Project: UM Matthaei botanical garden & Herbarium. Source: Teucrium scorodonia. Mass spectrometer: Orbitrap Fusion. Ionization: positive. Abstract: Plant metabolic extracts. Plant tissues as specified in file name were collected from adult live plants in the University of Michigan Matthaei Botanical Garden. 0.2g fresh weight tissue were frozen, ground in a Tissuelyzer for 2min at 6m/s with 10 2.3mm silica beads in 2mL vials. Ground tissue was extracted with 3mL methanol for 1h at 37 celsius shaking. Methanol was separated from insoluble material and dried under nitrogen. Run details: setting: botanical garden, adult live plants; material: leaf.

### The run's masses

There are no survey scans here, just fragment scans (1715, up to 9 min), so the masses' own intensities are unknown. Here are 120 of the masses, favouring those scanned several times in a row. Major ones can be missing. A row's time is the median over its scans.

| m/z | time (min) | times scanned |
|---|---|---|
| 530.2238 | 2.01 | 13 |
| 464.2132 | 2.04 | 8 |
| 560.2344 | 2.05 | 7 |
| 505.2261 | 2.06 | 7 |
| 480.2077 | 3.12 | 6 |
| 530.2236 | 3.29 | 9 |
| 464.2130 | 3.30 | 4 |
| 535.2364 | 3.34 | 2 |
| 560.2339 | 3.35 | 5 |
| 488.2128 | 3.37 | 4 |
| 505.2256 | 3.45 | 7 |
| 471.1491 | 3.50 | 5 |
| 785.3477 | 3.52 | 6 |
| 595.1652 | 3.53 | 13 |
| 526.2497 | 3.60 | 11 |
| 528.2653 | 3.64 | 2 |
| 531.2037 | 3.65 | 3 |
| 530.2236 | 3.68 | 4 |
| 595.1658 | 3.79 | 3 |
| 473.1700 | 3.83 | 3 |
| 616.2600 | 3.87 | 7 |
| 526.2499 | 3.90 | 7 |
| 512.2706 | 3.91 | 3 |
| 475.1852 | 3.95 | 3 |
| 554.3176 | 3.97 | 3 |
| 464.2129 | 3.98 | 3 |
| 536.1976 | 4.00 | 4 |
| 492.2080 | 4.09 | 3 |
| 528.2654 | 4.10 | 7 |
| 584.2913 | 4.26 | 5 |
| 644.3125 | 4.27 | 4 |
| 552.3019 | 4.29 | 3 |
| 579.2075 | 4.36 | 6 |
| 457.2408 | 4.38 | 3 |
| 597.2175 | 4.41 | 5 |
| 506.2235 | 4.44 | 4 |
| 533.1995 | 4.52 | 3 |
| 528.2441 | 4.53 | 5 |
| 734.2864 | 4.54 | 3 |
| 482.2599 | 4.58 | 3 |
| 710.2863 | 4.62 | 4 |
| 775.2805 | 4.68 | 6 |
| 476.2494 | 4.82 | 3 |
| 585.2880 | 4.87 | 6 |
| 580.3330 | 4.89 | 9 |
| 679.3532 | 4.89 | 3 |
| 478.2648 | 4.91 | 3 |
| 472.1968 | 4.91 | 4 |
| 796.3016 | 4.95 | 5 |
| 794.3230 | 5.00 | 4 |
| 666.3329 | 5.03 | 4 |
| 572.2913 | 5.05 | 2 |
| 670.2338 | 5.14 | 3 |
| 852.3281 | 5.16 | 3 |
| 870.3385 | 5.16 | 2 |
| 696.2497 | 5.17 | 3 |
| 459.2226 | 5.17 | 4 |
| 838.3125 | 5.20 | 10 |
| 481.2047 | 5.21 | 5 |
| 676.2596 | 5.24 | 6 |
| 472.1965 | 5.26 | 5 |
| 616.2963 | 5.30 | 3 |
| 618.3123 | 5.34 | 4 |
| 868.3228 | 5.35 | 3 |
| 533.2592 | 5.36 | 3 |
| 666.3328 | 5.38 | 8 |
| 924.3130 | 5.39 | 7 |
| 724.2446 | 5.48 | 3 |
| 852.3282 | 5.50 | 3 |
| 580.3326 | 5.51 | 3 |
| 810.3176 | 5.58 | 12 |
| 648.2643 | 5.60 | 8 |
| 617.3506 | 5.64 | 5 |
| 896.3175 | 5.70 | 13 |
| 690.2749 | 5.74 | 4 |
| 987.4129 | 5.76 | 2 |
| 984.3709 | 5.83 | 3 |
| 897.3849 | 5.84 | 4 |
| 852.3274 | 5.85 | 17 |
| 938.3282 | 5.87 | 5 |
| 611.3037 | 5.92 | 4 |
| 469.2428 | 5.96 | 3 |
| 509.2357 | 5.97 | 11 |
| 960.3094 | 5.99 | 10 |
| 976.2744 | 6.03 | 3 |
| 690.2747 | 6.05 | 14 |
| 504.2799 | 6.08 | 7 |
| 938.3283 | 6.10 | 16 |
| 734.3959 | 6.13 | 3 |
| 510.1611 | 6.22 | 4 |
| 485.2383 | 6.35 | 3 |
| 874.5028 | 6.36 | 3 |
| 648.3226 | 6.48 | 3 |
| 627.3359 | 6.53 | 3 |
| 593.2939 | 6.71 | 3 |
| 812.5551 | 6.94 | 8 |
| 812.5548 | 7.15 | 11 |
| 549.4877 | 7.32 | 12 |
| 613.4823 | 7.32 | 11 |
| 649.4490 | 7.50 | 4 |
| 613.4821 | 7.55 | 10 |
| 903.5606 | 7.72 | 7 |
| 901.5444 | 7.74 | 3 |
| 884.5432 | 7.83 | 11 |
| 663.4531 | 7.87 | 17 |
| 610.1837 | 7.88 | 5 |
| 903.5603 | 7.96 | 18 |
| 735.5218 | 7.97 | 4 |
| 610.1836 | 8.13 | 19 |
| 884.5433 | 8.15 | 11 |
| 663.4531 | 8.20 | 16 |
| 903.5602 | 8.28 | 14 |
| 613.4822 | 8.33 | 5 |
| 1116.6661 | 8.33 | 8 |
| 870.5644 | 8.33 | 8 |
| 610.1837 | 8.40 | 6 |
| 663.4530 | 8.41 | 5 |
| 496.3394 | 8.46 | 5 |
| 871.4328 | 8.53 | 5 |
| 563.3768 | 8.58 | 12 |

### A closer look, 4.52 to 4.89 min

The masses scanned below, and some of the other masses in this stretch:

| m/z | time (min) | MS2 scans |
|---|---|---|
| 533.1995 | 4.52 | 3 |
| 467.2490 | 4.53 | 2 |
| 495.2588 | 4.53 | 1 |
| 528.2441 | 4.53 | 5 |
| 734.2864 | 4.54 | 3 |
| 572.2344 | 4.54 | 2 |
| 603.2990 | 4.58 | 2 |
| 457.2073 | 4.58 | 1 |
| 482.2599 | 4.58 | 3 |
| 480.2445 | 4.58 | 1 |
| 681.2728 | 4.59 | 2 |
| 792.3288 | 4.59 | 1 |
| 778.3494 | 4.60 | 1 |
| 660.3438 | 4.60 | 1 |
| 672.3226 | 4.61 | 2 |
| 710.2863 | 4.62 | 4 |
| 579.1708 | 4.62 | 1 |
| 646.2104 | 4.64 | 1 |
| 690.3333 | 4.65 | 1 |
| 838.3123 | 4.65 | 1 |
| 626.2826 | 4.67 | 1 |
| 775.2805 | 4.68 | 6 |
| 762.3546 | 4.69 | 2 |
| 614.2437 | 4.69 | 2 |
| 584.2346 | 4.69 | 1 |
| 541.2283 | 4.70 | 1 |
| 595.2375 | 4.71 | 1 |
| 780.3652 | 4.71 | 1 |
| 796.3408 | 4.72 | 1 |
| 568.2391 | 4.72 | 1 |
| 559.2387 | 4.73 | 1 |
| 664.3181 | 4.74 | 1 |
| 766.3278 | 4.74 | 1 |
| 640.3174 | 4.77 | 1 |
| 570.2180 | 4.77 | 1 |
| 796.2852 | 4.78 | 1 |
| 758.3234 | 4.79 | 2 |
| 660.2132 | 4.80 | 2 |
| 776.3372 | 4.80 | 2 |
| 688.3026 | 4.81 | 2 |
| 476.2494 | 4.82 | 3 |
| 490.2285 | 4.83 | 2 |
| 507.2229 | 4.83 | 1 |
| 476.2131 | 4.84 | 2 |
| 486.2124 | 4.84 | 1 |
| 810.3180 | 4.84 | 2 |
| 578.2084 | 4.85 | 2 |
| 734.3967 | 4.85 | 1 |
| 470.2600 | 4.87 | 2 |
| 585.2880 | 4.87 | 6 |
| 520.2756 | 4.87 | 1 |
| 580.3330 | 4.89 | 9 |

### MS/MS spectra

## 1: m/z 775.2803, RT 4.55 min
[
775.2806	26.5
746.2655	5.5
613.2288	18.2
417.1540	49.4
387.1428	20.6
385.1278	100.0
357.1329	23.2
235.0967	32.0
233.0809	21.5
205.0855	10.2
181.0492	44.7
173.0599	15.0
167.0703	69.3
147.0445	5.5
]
Ion formula C38H47O17+; adduct and structure open. Estimated probability 0.97. Class: Lignan glycosides.
Peak assignments:
775.2806: precursor
613.2288: C32H37O12+
417.1540: C22H25O8+
387.1428: C21H23O7+
385.1278: C21H21O7+
357.1329: C20H21O6+
235.0967: C13H15O4+
233.0809: C13H13O4+
205.0855: C12H13O3+
181.0492: C9H9O4+
173.0599: C11H9O2+
167.0703: C9H11O3+
147.0445: C9H7O2+

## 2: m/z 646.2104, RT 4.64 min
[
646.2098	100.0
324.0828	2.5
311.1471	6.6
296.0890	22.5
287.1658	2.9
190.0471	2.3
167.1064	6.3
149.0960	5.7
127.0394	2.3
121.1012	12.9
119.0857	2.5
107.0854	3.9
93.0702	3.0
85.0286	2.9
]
Fragments with one fitting formula: 121.1012 C9H13+, 119.0857 C9H11+, 107.0854 C8H11+, 93.0702 C7H9+, 85.0286 C4H5O2+. Candidate ion formulas, none certain: C29H37NNaO14+, score 0.14. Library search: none.

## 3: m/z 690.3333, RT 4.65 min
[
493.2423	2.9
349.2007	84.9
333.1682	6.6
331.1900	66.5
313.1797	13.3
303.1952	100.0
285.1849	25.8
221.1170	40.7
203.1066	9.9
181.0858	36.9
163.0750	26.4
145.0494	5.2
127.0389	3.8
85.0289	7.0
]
Ion C32H52NO15+, likely [M+NH4]+ of C32H48O15; structure open. Estimated probability 0.99. Class: Prenol lipids.
Peak assignments:
349.2007: C20H29O5+
331.1900: C20H27O4+
313.1797: C20H25O3+
303.1952: C19H27O3+
285.1849: C19H25O2+
221.1170: C13H17O3+
203.1066: C13H15O2+
181.0858: C10H13O3+
163.0750: C10H11O2+
145.0494: C6H9O4+
85.0289: C4H5O2+
Chance of each structure for C32H48O15 [M+NH4]+:
0.11 CC(CO)c1cc2c(c(O)c1OC1OC(CO)C(O)C(O)C1O)C1(C)CCCC(C)(C(=O)OC3OC(CO)C(O)C(O)C3O)C1CC2
0.89 not listed

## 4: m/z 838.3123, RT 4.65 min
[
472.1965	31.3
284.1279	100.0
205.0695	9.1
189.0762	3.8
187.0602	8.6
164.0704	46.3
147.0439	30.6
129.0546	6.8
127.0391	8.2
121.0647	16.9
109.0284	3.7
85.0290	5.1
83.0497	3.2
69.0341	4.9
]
Ion C39H52NO19+, likely [M+H]+ of C39H51NO19; structure open. Estimated probability 0.95.
Peak assignments:
472.1965: C25H30NO8+
284.1279: C17H18NO3+
187.0602: C8H11O5+
164.0704: C9H10NO2+
147.0439: C9H7O2+
129.0546: C6H9O3+
121.0647: C8H9O+
85.0290: C4H5O2+
69.0341: C4H5O+

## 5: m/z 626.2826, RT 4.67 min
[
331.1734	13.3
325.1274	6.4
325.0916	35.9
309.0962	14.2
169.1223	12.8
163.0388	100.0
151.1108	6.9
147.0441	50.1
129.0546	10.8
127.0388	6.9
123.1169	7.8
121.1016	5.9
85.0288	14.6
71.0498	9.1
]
Tentative composition C30H44NO13+. A better scan would help confirm this. Estimated probability 0.68.
Peak assignments:
325.1274: C16H21O7+
325.0916: C15H17O8+
309.0962: C15H17O7+
169.1223: C10H17O2+
163.0388: C9H7O3+
147.0441: C9H7O2+
129.0546: C6H9O3+
123.1169: C9H15+
121.1016: C9H13+
85.0288: C4H5O2+
71.0498: C4H7O+

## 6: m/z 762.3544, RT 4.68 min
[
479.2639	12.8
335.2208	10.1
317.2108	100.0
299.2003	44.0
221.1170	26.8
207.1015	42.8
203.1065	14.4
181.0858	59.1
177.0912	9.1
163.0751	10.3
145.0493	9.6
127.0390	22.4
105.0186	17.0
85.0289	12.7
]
Ion C35H56NO17+, likely [M+NH4]+ of C35H52O17; structure open. Estimated probability 0.99.
Peak assignments:
479.2639: C26H39O8+
335.2208: C20H31O4+
317.2108: C20H29O3+
299.2003: C20H27O2+
221.1170: C13H17O3+
207.1015: C12H15O3+
203.1065: C13H15O2+
181.0858: C10H13O3+
177.0912: C11H13O2+
163.0751: C10H11O2+
145.0493: C6H9O4+
105.0186: C3H5O4+
85.0289: C4H5O2+

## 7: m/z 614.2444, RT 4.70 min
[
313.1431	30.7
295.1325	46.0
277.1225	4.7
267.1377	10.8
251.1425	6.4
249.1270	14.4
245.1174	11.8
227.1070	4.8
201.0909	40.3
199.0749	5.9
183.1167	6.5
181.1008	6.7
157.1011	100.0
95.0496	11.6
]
Ion C28H40NO14+, likely [M+NH4]+ of C28H36O14; structure open. Estimated probability 0.95.
Peak assignments:
313.1431: C19H21O4+
295.1325: C19H19O3+
277.1225: C19H17O2+
267.1377: C18H19O2+
251.1425: C18H19O+
249.1270: C18H17O+
245.1174: C15H17O3+
227.1070: C15H15O2+
201.0909: C13H13O2+
199.0749: C13H11O2+
183.1167: C14H15+
181.1008: C14H13+
157.1011: C12H13+
95.0496: C6H7O+

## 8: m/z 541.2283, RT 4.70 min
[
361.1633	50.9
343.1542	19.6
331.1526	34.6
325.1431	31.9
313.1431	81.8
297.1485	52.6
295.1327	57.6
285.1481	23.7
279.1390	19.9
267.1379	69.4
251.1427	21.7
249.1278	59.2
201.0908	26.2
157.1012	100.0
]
Ion C26H37O12+, likely [M+H]+ of C26H36O12; structure open. Estimated probability 0.98.
Peak assignments:
343.1542: C20H23O5+
313.1431: C19H21O4+
297.1485: C19H21O3+
295.1327: C19H19O3+
285.1481: C18H21O3+
279.1390: C19H19O2+
267.1379: C18H19O2+
251.1427: C18H19O+
249.1278: C18H17O+
201.0908: C13H13O2+
157.1012: C12H13+

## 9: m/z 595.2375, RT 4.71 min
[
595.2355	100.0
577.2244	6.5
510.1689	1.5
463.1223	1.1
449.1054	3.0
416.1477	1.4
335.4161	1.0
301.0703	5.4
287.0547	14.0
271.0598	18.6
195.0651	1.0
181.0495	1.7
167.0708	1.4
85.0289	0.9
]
Candidate ion formulas, none certain: C24H39N2O15+, score 0.13. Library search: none.

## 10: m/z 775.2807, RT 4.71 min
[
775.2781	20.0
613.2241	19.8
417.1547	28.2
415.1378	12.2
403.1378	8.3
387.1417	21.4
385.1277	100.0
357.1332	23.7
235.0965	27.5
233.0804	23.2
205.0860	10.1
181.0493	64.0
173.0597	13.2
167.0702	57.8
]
Ion formula C38H47O17+; adduct and structure open. Estimated probability 0.97. Class: Lignan glycosides.
Peak assignments:
775.2781: precursor
417.1547: C22H25O8+
415.1378: C22H23O8+
403.1378: C21H23O8+
385.1277: C21H21O7+
357.1332: C20H21O6+
235.0965: C13H15O4+
233.0804: C13H13O4+
205.0860: C12H13O3+
181.0493: C9H9O4+
173.0597: C11H9O2+
167.0702: C9H11O3+

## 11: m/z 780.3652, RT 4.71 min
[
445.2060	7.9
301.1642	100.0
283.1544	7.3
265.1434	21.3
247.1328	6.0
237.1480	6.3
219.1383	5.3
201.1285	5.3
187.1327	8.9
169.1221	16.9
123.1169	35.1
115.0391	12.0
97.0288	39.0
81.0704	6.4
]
Tentative composition C35H58NO18+. This ion alone may not settle the call. Estimated probability 0.78.
Peak assignments:
445.2060: C21H33O10+
301.1642: C15H25O6+
283.1544: C15H23O5+
265.1434: C15H21O4+
247.1328: C15H19O3+
237.1480: C14H21O3+
219.1383: C14H19O2+
201.1285: C14H17O+
187.1327: C10H19O3+
169.1221: C10H17O2+
123.1169: C9H15+
115.0391: C5H7O3+
97.0288: C5H5O2+
81.0704: C6H9+

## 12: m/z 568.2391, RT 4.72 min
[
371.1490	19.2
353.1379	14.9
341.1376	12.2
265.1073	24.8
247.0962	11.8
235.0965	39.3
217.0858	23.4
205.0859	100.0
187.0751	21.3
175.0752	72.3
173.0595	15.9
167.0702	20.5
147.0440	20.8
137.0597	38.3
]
[M+NH4]+ of C27H34O12; a weak lead is Isoeucommin A, COc1cc(C2OCC3C(c4cc(OC)c(O)c(OC)c4)OCC23)ccc1OC1OC(CO)C(O)C(O)C1O or something close to it. Estimated probability 0.52.
Peak assignments:
371.1490: C21H23O6+
341.1376: C20H21O5+
265.1073: C14H17O5+
247.0962: C14H15O4+
235.0965: C13H15O4+
217.0858: C13H13O3+
205.0859: C12H13O3+
187.0751: C12H11O2+
175.0752: C11H11O2+
173.0595: C11H9O2+
167.0702: C9H11O3+
147.0440: C9H7O2+
137.0597: C8H9O2+
Chance of each structure for C27H34O12 [M+NH4]+:
0.26 Isoeucommin A, COc1cc(C2OCC3C(c4cc(OC)c(O)c(OC)c4)OCC23)ccc1OC1OC(CO)C(O)C(O)C1O
0.11 Eucommin A, COc1cc(C2OCC3C(c4cc(OC)c(OC5OC(CO)C(O)C(O)C5O)c(OC)c4)OCC23)ccc1O
0.63 not listed

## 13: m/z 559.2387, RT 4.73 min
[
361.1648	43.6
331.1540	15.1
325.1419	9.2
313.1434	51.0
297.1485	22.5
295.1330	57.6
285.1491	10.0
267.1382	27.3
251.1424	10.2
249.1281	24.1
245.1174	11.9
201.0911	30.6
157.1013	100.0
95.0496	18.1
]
Ion C26H39O13+, likely [M+H]+ of C26H38O13; structure open. Estimated probability 0.82.
Peak assignments:
361.1648: C20H25O6+
331.1540: C19H23O5+
297.1485: C19H21O3+
295.1330: C19H19O3+
285.1491: C18H21O3+
267.1382: C18H19O2+
251.1424: C18H19O+
249.1281: C18H17O+
245.1174: C15H17O3+
201.0911: C13H13O2+
157.1013: C12H13+
95.0496: C6H7O+
Chance of each structure for C26H38O13 [M+H]+:
0.29 Glaucarubol 15-O-glucopyranoside, CC1=CC(O)C(O)C2(C)C1CC1OC(=O)C(OC3OC(CO)C(O)C(O)C3O)C3C(C)C(O)C4(O)OCC13C42
0.06 CC1=CC(OC2OC(CO)C(O)C(O)C2O)C(O)C2(C)C1CC1OC(=O)C(O)C3C(C)C(O)C4(O)OCC13C42
0.05 Yadanziolide U, CC1=CC(=O)C(O)C2(C)C1CC1OC(=O)C(O)C3C(COC4OC(CO)C(O)C(O)C4O)C(O)C(O)C2C13C
0.60 not listed

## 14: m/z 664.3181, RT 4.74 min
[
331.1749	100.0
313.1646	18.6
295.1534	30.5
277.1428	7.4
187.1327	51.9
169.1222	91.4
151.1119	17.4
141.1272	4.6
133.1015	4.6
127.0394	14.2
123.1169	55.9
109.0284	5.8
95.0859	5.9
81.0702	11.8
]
Tentative composition C30H50NO15+. A better scan would help confirm this. Estimated probability 0.72.
Peak assignments:
331.1749: C16H27O7+
313.1646: C16H25O6+
295.1534: C16H23O5+
277.1428: C16H21O4+
187.1327: C10H19O3+
169.1222: C10H17O2+
151.1119: C10H15O+
141.1272: C9H17O+
133.1015: C10H13+
123.1169: C9H15+
109.0284: C6H5O2+
95.0859: C7H11+
81.0702: C6H9+

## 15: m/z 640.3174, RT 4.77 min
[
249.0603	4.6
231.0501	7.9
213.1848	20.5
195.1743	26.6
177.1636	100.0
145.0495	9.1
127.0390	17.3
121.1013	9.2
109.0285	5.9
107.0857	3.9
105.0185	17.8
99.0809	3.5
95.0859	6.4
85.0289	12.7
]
Ion C28H50NO15+, likely [M+NH4]+ of C28H46O15; structure open. Estimated probability 0.96.
Peak assignments:
249.0603: C9H13O8+
231.0501: C9H11O7+
213.1848: C13H25O2+
195.1743: C13H23O+
177.1636: C13H21+
145.0495: C6H9O4+
121.1013: C9H13+
109.0285: C6H5O2+
105.0185: C3H5O4+
95.0859: C7H11+
85.0289: C4H5O2+

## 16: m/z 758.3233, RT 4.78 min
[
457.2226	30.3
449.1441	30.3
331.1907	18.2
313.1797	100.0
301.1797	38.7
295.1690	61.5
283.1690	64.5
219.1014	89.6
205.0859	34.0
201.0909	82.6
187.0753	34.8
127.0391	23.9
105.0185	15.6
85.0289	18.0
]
Ion C35H52NO17+, likely [M+NH4]+ of C35H48O17; structure open. Estimated probability 0.98. Class: Prenol lipids.
Peak assignments:
457.2226: C26H33O7+
449.1441: C22H25O10+
331.1907: C20H27O4+
313.1797: C20H25O3+
301.1797: C19H25O3+
295.1690: C20H23O2+
283.1690: C19H23O2+
219.1014: C13H15O3+
205.0859: C12H13O3+
201.0909: C13H13O2+
187.0753: C12H11O2+
105.0185: C3H5O4+
85.0289: C4H5O2+

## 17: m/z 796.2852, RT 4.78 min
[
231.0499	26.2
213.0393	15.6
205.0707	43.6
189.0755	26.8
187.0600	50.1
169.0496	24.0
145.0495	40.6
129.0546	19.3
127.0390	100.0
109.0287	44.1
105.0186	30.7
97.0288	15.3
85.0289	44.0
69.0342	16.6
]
Ion C33H50NO21+, likely [M+NH4]+ of C33H46O21; structure open. Estimated probability 0.79.
Peak assignments:
231.0499: C9H11O7+
213.0393: C9H9O6+
205.0707: C8H13O6+
189.0755: C8H13O5+
187.0600: C8H11O5+
169.0496: C8H9O4+
145.0495: C6H9O4+
129.0546: C6H9O3+
109.0287: C6H5O2+
105.0186: C3H5O4+
97.0288: C5H5O2+
85.0289: C4H5O2+
69.0342: C4H5O+

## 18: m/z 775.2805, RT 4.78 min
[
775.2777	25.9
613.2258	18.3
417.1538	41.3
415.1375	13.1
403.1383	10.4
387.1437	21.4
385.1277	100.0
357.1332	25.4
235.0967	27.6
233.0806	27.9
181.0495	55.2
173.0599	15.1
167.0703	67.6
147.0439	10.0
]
Ion formula C38H47O17+; adduct and structure open. Estimated probability 0.97. Class: Lignan glycosides.
Peak assignments:
775.2777: precursor
417.1538: C22H25O8+
415.1375: C22H23O8+
403.1383: C21H23O8+
387.1437: C21H23O7+
385.1277: C21H21O7+
357.1332: C20H21O6+
235.0967: C13H15O4+
233.0806: C13H13O4+
181.0495: C9H9O4+
173.0599: C11H9O2+
167.0703: C9H11O3+
147.0439: C9H7O2+

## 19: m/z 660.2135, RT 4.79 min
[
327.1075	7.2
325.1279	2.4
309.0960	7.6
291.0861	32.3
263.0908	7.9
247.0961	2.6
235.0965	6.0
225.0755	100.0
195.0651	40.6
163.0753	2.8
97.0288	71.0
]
Ion C28H38NO17+, likely [M+NH4]+ of C28H34O17; structure open. Estimated probability 0.96. Class: Tannins.
Peak assignments:
327.1075: C15H19O8+
309.0960: C15H17O7+
291.0861: C15H15O6+
263.0908: C14H15O5+
235.0965: C13H15O4+
225.0755: C11H13O5+
195.0651: C10H11O4+
97.0288: C5H5O2+
Chance of each structure for C28H34O17 [M+NH4]+:
0.14 COc1cc(C(=O)OCC2(O)COC(OC3C(Oc4ccc(O)c(C(=O)O)c4)OC(CO)C(O)C3O)C2O)cc(OC)c1OC (in silico)
0.05 COc1cc(C(=O)O)ccc1OC1OC(CO)C(O)C(O)C1OC1OCC(O)(COC(=O)c2cc(OC)c(O)c(OC)c2)C1O
0.81 not listed

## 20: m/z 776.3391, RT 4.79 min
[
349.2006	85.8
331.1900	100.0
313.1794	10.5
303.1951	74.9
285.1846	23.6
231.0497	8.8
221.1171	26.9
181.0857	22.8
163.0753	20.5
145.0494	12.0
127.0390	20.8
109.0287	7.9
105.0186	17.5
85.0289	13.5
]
Fragments with one fitting formula: 109.0287 C6H5O2+, 105.0186 C3H5O4+, 85.0289 C4H5O2+. Formula: undetermined. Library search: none.

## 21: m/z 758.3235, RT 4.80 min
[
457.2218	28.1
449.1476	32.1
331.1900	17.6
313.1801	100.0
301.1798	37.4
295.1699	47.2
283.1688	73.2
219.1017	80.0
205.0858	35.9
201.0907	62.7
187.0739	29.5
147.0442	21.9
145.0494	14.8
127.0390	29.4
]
Ion C35H52NO17+, likely [M+NH4]+ of C35H48O17; structure open. Estimated probability 0.97.
Peak assignments:
457.2218: C26H33O7+
331.1900: C20H27O4+
313.1801: C20H25O3+
301.1798: C19H25O3+
295.1699: C20H23O2+
283.1688: C19H23O2+
219.1017: C13H15O3+
205.0858: C12H13O3+
201.0907: C13H13O2+
147.0442: C9H7O2+
145.0494: C6H9O4+

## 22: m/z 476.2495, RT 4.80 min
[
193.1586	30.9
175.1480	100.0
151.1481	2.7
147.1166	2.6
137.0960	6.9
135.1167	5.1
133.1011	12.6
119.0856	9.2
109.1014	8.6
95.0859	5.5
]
Ion C22H38NO10+, likely [M+NH4]+ of C22H34O10; structure open. Estimated probability 0.97.
Peak assignments:
193.1586: C13H21O+
175.1480: C13H19+
137.0960: C9H13O+
135.1167: C10H15+
133.1011: C10H13+
119.0856: C9H11+
109.1014: C8H13+
95.0859: C7H11+
Chance of each structure for C22H34O10 [M+NH4]+:
0.26 CC1=CC(=O)CC(C)(C)C1CCC(C)OC1OC(COC(=O)CC(=O)O)C(O)C(O)C1O
0.74 not listed

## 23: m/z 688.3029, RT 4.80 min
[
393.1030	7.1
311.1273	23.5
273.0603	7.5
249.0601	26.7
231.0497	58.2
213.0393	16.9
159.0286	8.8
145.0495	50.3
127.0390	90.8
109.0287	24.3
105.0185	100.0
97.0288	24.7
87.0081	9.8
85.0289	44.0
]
Ion C28H50NO18+, likely [M+NH4]+ of C28H46O18; structure open. Estimated probability 0.96.
Peak assignments:
393.1030: C15H21O12+
311.1273: C19H19O4+
273.0603: C11H13O8+
249.0601: C9H13O8+
231.0497: C9H11O7+
213.0393: C9H9O6+
159.0286: C6H7O5+
145.0495: C6H9O4+
109.0287: C6H5O2+
105.0185: C3H5O4+
97.0288: C5H5O2+
87.0081: C3H3O3+
85.0289: C4H5O2+

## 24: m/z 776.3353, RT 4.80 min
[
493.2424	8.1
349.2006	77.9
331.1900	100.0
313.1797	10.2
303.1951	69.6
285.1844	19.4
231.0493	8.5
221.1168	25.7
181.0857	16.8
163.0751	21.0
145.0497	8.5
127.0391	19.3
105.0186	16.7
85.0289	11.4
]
Fragments with one fitting formula: 105.0186 C3H5O4+, 85.0289 C4H5O2+. Formula: undetermined. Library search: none.

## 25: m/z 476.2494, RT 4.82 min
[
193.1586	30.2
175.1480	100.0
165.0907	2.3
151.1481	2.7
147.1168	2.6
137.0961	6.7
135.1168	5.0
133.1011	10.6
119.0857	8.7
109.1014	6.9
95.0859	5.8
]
Ion C22H38NO10+, likely [M+NH4]+ of C22H34O10; structure open. Estimated probability 0.97.
Peak assignments:
193.1586: C13H21O+
175.1480: C13H19+
137.0961: C9H13O+
135.1168: C10H15+
133.1011: C10H13+
119.0857: C9H11+
109.1014: C8H13+
95.0859: C7H11+
Chance of each structure for C22H34O10 [M+NH4]+:
0.26 CC1=CC(=O)CC(C)(C)C1CCC(C)OC1OC(COC(=O)CC(=O)O)C(O)C(O)C1O
0.74 not listed

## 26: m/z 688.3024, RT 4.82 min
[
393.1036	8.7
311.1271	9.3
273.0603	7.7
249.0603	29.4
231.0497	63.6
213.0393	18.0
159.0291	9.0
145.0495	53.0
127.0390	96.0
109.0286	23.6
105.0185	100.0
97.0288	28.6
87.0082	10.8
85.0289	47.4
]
Ion C28H50NO18+, likely [M+NH4]+ of C28H46O18; structure open. Estimated probability 0.96.
Peak assignments:
393.1036: C15H21O12+
311.1271: C19H19O4+
273.0603: C11H13O8+
249.0603: C9H13O8+
231.0497: C9H11O7+
213.0393: C9H9O6+
159.0291: C6H7O5+
145.0495: C6H9O4+
109.0286: C6H5O2+
105.0185: C3H5O4+
97.0288: C5H5O2+
87.0082: C3H3O3+
85.0289: C4H5O2+

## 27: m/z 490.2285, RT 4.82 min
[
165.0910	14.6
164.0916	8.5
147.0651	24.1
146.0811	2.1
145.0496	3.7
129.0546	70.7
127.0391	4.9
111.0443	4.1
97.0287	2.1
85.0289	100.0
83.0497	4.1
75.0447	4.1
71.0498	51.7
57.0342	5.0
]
[M+NH4]+ of C22H32O11; a weak lead is Eugenol rutinoside, C=CCc1ccc(OC2OC(COC3OC(C)C(O)C(O)C3O)C(O)C(O)C2O)c(OC)c1 or something close to it. Estimated probability 0.52.
Peak assignments:
165.0910: C10H13O2+
164.0916: C6H14NO4+
147.0651: C6H11O4+
129.0546: C6H9O3+
111.0443: C6H7O2+
85.0289: C4H5O2+
83.0497: C5H7O+
75.0447: C3H7O2+
71.0498: C4H7O+
57.0342: C3H5O+
Chance of each structure for C22H32O11 [M+NH4]+:
0.35 Eugenol rutinoside, C=CCc1ccc(OC2OC(COC3OC(C)C(O)C(O)C3O)C(O)C(O)C2O)c(OC)c1
0.65 not listed

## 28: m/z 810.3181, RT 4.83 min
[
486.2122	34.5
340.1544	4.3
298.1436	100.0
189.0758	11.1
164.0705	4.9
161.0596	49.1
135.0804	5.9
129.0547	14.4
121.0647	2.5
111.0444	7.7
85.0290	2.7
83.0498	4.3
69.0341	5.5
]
Ion C38H52NO18+, likely [M+H]+ of C38H51NO18; structure open. Estimated probability 0.99.
Peak assignments:
486.2122: C26H32NO8+
340.1544: C20H22NO4+
298.1436: C18H20NO3+
189.0758: C8H13O5+
164.0705: C9H10NO2+
161.0596: C10H9O2+
135.0804: C9H11O+
129.0547: C6H9O3+
111.0444: C6H7O2+
83.0498: C5H7O+
69.0341: C4H5O+

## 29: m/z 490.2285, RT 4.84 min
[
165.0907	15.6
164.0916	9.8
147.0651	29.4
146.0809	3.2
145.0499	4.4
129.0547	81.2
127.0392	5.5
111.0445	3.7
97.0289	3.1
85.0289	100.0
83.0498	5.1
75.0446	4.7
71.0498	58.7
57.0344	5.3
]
[M+NH4]+ of C22H32O11; a weak lead is Eugenol rutinoside, C=CCc1ccc(OC2OC(COC3OC(C)C(O)C(O)C3O)C(O)C(O)C2O)c(OC)c1 or something close to it. Estimated probability 0.52.
Peak assignments:
165.0907: C10H13O2+
164.0916: C6H14NO4+
147.0651: C6H11O4+
145.0499: C6H9O4+
129.0547: C6H9O3+
85.0289: C4H5O2+
83.0498: C5H7O+
75.0446: C3H7O2+
71.0498: C4H7O+
57.0344: C3H5O+
Chance of each structure for C22H32O11 [M+NH4]+:
0.35 Eugenol rutinoside, C=CCc1ccc(OC2OC(COC3OC(C)C(O)C(O)C3O)C(O)C(O)C2O)c(OC)c1
0.65 not listed

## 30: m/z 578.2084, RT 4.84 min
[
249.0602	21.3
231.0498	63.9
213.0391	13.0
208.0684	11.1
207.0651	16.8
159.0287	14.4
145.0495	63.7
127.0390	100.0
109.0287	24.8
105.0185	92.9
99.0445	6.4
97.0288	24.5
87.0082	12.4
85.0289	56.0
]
Ion C24H36NO15+, likely [M+NH4]+ of C24H32O15; structure open. Estimated probability 0.97.
Peak assignments:
249.0602: C9H13O8+
231.0498: C9H11O7+
213.0391: C9H9O6+
207.0651: C11H11O4+
159.0287: C6H7O5+
145.0495: C6H9O4+
109.0287: C6H5O2+
105.0185: C3H5O4+
99.0445: C5H7O2+
97.0288: C5H5O2+
87.0082: C3H3O3+
85.0289: C4H5O2+

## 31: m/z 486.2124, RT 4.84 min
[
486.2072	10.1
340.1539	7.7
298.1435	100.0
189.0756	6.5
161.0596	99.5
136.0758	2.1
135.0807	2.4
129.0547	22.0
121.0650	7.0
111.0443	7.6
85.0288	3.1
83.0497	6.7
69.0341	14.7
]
Ion C26H32NO8+, likely [M+H]+ of C26H31NO8; structure open. Estimated probability 0.99.
Peak assignments:
340.1539: C20H22NO4+
298.1435: C18H20NO3+
189.0756: C8H13O5+
161.0596: C10H9O2+
129.0547: C6H9O3+
121.0650: C8H9O+
111.0443: C6H7O2+
83.0497: C5H7O+
69.0341: C4H5O+
Chance of each structure for C26H31NO8 [M+H]+:
0.16 COc1ccc(C=CC(=O)NCCc2ccc(OC3OC(C)C(OC(C)=O)C(O)C3O)cc2)cc1 (in silico)
0.84 not listed

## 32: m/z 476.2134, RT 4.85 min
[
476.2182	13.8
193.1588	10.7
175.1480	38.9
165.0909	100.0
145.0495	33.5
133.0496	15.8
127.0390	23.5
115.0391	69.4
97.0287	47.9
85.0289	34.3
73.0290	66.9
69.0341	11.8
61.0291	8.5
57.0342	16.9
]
Ion C21H34NO11+, likely [M+NH4]+ of C21H30O11; structure open. Estimated probability 0.99.
Peak assignments:
476.2182: precursor
193.1588: C13H21O+
175.1480: C13H19+
165.0909: C10H13O2+
145.0495: C6H9O4+
133.0496: C5H9O4+
115.0391: C5H7O3+
97.0287: C5H5O2+
85.0289: C4H5O2+
73.0290: C3H5O2+
69.0341: C4H5O+
61.0291: C2H5O2+
57.0342: C3H5O+
Chance of each structure for C21H30O11 [M+NH4]+:
0.44 Gein, C=CCc1ccc(OC2OC(COC3OCC(O)C(O)C3O)C(O)C(O)C2O)c(OC)c1
0.56 not listed

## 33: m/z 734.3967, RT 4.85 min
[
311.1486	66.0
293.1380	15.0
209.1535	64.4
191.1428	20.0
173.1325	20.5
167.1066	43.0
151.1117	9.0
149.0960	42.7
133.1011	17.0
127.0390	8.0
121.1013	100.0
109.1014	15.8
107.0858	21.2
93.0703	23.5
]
Candidate ion formulas, none certain: C35H60NO15+, score 0.71. Top candidate: [M+NH4]+ of C35H56O15. Under C35H60NO15+: assigned product ions: 311.1486 C16H23O6+, 293.1380 C16H21O5+, 209.1535 C13H21O2+, 191.1428 C13H19O+, 173.1325 C13H17+, 167.1066 C10H15O2+, 151.1117 C10H15O+, 149.0960 C10H13O+, 133.1011 C10H13+, 121.1013 C9H13+, 109.1014 C8H13+, 107.0858 C8H11+, 93.0703 C7H9+. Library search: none.

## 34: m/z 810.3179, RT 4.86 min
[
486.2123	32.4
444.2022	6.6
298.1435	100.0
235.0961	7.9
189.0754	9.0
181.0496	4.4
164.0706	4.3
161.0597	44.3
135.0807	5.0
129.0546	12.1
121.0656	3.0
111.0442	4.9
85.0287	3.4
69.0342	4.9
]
Ion C38H52NO18+, likely [M+H]+ of C38H51NO18; structure open. Estimated probability 0.98.
Peak assignments:
486.2123: C26H32NO8+
444.2022: C24H30NO7+
298.1435: C18H20NO3+
235.0961: C13H15O4+
189.0754: C8H13O5+
181.0496: C9H9O4+
164.0706: C9H10NO2+
161.0597: C10H9O2+
135.0807: C9H11O+
129.0546: C6H9O3+
111.0442: C6H7O2+
69.0342: C4H5O+

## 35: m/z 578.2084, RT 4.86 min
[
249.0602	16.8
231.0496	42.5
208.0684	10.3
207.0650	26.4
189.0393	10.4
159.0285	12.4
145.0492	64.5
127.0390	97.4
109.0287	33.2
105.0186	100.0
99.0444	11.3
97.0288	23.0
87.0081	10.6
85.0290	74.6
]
Ion C24H36NO15+, likely [M+NH4]+ of C24H32O15; structure open. Estimated probability 0.96.
Peak assignments:
249.0602: C9H13O8+
231.0496: C9H11O7+
207.0650: C11H11O4+
189.0393: C7H9O6+
159.0285: C6H7O5+
145.0492: C6H9O4+
109.0287: C6H5O2+
105.0186: C3H5O4+
99.0444: C5H7O2+
97.0288: C5H5O2+
87.0081: C3H3O3+
85.0290: C4H5O2+

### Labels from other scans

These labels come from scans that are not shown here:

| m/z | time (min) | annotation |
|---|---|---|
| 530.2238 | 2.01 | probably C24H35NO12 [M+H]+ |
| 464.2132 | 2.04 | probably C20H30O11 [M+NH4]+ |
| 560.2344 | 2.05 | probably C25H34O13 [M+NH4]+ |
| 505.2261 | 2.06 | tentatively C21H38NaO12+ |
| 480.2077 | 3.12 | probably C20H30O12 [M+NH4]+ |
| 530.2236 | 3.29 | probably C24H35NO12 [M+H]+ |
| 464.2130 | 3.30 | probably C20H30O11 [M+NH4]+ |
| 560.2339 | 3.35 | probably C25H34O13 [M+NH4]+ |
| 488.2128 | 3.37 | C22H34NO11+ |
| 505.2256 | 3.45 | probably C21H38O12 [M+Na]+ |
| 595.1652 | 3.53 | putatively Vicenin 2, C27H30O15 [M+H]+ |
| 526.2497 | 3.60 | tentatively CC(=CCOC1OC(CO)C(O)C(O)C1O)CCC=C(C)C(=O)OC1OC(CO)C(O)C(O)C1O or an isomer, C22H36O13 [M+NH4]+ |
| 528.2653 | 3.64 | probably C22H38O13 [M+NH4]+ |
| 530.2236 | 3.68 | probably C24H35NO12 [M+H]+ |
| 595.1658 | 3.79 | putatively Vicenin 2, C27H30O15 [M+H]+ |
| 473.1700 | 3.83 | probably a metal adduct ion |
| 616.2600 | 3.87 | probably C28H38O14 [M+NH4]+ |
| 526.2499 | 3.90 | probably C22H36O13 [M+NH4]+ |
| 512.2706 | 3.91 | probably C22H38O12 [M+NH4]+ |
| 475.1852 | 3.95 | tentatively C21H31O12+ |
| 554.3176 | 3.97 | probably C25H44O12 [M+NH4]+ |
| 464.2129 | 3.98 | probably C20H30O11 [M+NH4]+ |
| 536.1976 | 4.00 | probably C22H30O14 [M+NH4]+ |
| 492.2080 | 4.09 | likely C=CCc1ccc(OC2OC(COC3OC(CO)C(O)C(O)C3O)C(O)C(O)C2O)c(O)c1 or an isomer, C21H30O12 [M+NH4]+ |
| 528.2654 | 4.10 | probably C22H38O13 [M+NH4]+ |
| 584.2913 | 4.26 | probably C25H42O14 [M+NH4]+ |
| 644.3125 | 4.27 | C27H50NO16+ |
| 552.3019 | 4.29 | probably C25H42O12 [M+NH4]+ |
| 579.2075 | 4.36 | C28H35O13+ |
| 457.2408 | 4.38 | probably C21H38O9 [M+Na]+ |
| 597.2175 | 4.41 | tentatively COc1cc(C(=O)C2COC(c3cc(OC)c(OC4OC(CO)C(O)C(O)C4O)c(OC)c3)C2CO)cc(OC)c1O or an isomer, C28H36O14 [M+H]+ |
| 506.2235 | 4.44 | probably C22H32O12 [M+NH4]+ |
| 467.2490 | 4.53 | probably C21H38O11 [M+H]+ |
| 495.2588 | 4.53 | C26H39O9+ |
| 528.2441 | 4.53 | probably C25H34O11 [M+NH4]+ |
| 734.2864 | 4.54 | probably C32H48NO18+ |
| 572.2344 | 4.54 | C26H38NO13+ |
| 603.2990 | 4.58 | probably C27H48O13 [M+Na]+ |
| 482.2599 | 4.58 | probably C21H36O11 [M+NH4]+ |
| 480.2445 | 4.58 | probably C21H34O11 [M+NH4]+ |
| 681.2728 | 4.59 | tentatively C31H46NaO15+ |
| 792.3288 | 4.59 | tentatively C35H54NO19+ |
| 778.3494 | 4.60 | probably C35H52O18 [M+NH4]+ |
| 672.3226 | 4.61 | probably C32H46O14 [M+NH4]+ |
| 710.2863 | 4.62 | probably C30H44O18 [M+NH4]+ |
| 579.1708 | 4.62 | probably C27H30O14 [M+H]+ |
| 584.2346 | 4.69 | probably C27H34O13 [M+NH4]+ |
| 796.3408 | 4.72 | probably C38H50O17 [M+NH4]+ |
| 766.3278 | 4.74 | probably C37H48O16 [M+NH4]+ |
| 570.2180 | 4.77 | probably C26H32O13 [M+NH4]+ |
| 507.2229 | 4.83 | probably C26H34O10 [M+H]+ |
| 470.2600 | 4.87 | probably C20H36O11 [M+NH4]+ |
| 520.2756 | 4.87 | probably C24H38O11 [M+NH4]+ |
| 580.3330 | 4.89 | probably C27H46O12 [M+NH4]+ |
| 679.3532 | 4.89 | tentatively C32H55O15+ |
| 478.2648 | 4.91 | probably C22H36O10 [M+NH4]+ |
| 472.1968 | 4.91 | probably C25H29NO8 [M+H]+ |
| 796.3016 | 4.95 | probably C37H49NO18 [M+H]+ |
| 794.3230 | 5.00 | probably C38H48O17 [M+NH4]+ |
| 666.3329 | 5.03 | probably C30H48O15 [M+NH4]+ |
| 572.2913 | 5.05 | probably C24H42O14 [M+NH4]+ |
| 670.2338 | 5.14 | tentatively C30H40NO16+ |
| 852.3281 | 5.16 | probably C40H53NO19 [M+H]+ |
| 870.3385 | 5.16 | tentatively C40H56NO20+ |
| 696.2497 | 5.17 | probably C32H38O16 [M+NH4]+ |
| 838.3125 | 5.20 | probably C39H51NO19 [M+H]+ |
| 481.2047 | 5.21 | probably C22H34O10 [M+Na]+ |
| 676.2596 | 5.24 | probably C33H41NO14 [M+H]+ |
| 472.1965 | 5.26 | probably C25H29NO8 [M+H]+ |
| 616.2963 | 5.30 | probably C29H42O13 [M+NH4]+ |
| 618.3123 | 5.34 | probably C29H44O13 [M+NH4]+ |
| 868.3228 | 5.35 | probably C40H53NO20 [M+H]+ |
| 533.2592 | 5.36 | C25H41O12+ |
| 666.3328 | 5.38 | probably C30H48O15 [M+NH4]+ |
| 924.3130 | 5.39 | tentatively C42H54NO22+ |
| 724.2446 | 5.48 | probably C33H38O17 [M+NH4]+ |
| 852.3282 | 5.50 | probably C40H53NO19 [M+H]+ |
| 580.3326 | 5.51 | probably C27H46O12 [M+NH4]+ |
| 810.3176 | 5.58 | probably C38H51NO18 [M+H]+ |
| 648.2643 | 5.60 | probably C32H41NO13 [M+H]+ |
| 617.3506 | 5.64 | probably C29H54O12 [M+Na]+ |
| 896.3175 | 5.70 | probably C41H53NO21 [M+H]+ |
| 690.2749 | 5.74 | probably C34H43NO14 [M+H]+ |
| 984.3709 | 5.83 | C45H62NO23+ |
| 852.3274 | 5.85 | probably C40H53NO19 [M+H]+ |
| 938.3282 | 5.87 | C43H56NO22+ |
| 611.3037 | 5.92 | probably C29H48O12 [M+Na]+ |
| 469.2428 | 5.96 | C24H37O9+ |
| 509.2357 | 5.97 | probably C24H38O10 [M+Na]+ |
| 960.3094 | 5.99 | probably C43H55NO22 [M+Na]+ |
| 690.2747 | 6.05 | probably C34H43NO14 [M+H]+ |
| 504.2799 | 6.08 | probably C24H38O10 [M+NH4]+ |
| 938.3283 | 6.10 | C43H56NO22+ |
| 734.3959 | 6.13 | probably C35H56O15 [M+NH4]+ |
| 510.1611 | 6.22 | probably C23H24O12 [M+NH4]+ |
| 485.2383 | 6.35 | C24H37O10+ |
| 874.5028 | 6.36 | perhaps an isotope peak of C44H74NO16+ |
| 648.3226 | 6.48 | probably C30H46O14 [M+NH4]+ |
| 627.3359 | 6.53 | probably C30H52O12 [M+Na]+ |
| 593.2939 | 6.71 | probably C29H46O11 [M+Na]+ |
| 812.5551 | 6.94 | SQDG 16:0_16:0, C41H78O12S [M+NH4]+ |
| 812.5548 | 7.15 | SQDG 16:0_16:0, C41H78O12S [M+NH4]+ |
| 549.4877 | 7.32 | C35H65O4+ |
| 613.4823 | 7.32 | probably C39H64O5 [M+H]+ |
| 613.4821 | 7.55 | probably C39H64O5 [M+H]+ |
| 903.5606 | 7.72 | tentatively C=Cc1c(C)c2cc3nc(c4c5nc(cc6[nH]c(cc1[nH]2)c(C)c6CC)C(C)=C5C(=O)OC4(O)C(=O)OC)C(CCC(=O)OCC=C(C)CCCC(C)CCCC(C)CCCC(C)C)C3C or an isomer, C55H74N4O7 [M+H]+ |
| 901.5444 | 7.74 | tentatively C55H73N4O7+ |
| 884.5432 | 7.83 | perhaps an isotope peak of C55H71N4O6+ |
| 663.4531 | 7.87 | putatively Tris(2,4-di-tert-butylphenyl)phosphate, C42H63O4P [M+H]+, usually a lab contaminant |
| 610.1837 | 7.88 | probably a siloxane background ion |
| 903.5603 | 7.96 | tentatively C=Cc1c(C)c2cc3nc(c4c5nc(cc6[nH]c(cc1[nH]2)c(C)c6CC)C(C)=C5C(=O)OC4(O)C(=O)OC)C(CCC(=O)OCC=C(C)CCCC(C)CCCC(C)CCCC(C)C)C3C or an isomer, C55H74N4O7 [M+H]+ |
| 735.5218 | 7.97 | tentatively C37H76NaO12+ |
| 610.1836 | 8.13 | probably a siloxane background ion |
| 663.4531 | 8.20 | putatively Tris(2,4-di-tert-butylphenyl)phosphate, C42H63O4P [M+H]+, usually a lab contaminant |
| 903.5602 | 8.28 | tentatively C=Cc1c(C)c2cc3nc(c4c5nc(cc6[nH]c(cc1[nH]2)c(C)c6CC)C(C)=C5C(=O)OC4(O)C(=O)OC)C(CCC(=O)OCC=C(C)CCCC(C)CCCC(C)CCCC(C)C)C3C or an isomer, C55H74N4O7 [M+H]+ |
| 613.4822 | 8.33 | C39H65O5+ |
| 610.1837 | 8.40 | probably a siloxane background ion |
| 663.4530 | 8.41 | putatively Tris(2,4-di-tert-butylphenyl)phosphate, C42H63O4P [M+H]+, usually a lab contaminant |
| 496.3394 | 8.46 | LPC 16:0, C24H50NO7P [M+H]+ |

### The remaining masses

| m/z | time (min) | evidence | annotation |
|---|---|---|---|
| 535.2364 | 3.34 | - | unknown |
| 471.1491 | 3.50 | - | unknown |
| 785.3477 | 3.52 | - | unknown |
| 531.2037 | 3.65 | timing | probably [M+Na]+ of the molecule that gives 526.2497 (C22H36O13) |
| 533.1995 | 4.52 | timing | probably [M+Na]+ of the molecule that gives 528.2441 (C25H34O11) |
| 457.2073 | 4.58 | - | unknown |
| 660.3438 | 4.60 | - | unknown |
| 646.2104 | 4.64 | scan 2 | unknown |
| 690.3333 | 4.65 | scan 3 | probably C32H48O15 [M+NH4]+ |
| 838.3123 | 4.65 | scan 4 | probably C39H51NO19 [M+H]+ |
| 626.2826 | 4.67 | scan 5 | tentatively C30H44NO13+ |
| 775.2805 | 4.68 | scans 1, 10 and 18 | C38H47O17+ |
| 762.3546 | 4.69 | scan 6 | probably C35H52O17 [M+NH4]+ |
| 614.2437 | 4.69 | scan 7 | probably C28H36O14 [M+NH4]+ |
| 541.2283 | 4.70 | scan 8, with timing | probably [M+H-H2O]+ of the molecule that gives 559.2387 (C26H38O13) |
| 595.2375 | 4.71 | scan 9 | unknown |
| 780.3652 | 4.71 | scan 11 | tentatively C35H58NO18+ |
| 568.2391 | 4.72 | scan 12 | tentatively Isoeucommin A or an isomer, C27H34O12 [M+NH4]+ |
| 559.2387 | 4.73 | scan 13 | probably C26H38O13 [M+H]+ |
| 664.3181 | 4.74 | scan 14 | tentatively C30H50NO15+ |
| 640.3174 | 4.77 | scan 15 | probably C28H46O15 [M+NH4]+ |
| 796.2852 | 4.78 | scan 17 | probably C33H46O21 [M+NH4]+ |
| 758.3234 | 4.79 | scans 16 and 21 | probably C35H48O17 [M+NH4]+ |
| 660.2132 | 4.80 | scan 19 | probably C28H34O17 [M+NH4]+ |
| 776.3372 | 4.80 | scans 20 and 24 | unknown |
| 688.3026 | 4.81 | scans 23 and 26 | probably C28H46O18 [M+NH4]+ |
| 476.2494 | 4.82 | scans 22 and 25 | probably C22H34O10 [M+NH4]+ |
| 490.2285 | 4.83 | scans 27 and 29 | tentatively Eugenol rutinoside or an isomer, C22H32O11 [M+NH4]+ |
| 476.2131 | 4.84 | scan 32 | probably C21H30O11 [M+NH4]+ |
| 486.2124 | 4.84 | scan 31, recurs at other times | probably C26H31NO8 [M+H]+ (perhaps background, or a peak's tail) |
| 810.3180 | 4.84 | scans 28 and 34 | probably C38H51NO18 [M+H]+ |
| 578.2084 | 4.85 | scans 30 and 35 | probably C24H32O15 [M+NH4]+ |
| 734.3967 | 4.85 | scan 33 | unknown |
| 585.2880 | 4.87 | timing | probably [M+Na]+ of the molecule that gives 580.3330 (C27H46O12) |
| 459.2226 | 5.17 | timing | probably [M+H]+ of the molecule that gives 481.2047 (C22H34O10) |
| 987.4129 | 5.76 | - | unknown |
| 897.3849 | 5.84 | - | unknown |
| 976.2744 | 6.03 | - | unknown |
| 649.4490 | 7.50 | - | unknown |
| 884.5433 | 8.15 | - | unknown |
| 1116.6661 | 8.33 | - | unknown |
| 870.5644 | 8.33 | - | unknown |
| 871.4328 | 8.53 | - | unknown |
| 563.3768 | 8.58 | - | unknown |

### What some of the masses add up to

- At 3.60 min, 2 masses probably come from one molecule, tentatively CC(=CCOC1OC(CO)C(O)C(O)C1O)CCC=C(C)C(=O)OC1OC(CO)C(O)C(O)C1O or an isomer (C22H36O13): 526.2497 [M+NH4]+ and 531.2037 [M+Na]+.
- At 4.53 min, 2 masses probably come from one molecule, C25H34O11: 528.2441 [M+NH4]+ and 533.1995 [M+Na]+.
- At 4.73 min, 2 masses probably come from one molecule, C26H38O13: 559.2387 [M+H]+ and 541.2283 [M+H-H2O]+.
- At 4.89 min, 2 masses probably come from one molecule, C27H46O12: 580.3330 [M+NH4]+ and 585.2880 [M+Na]+.
- At 5.21 min, 2 masses probably come from one molecule, C22H34O10: 481.2047 [M+Na]+ and 459.2226 [M+H]+.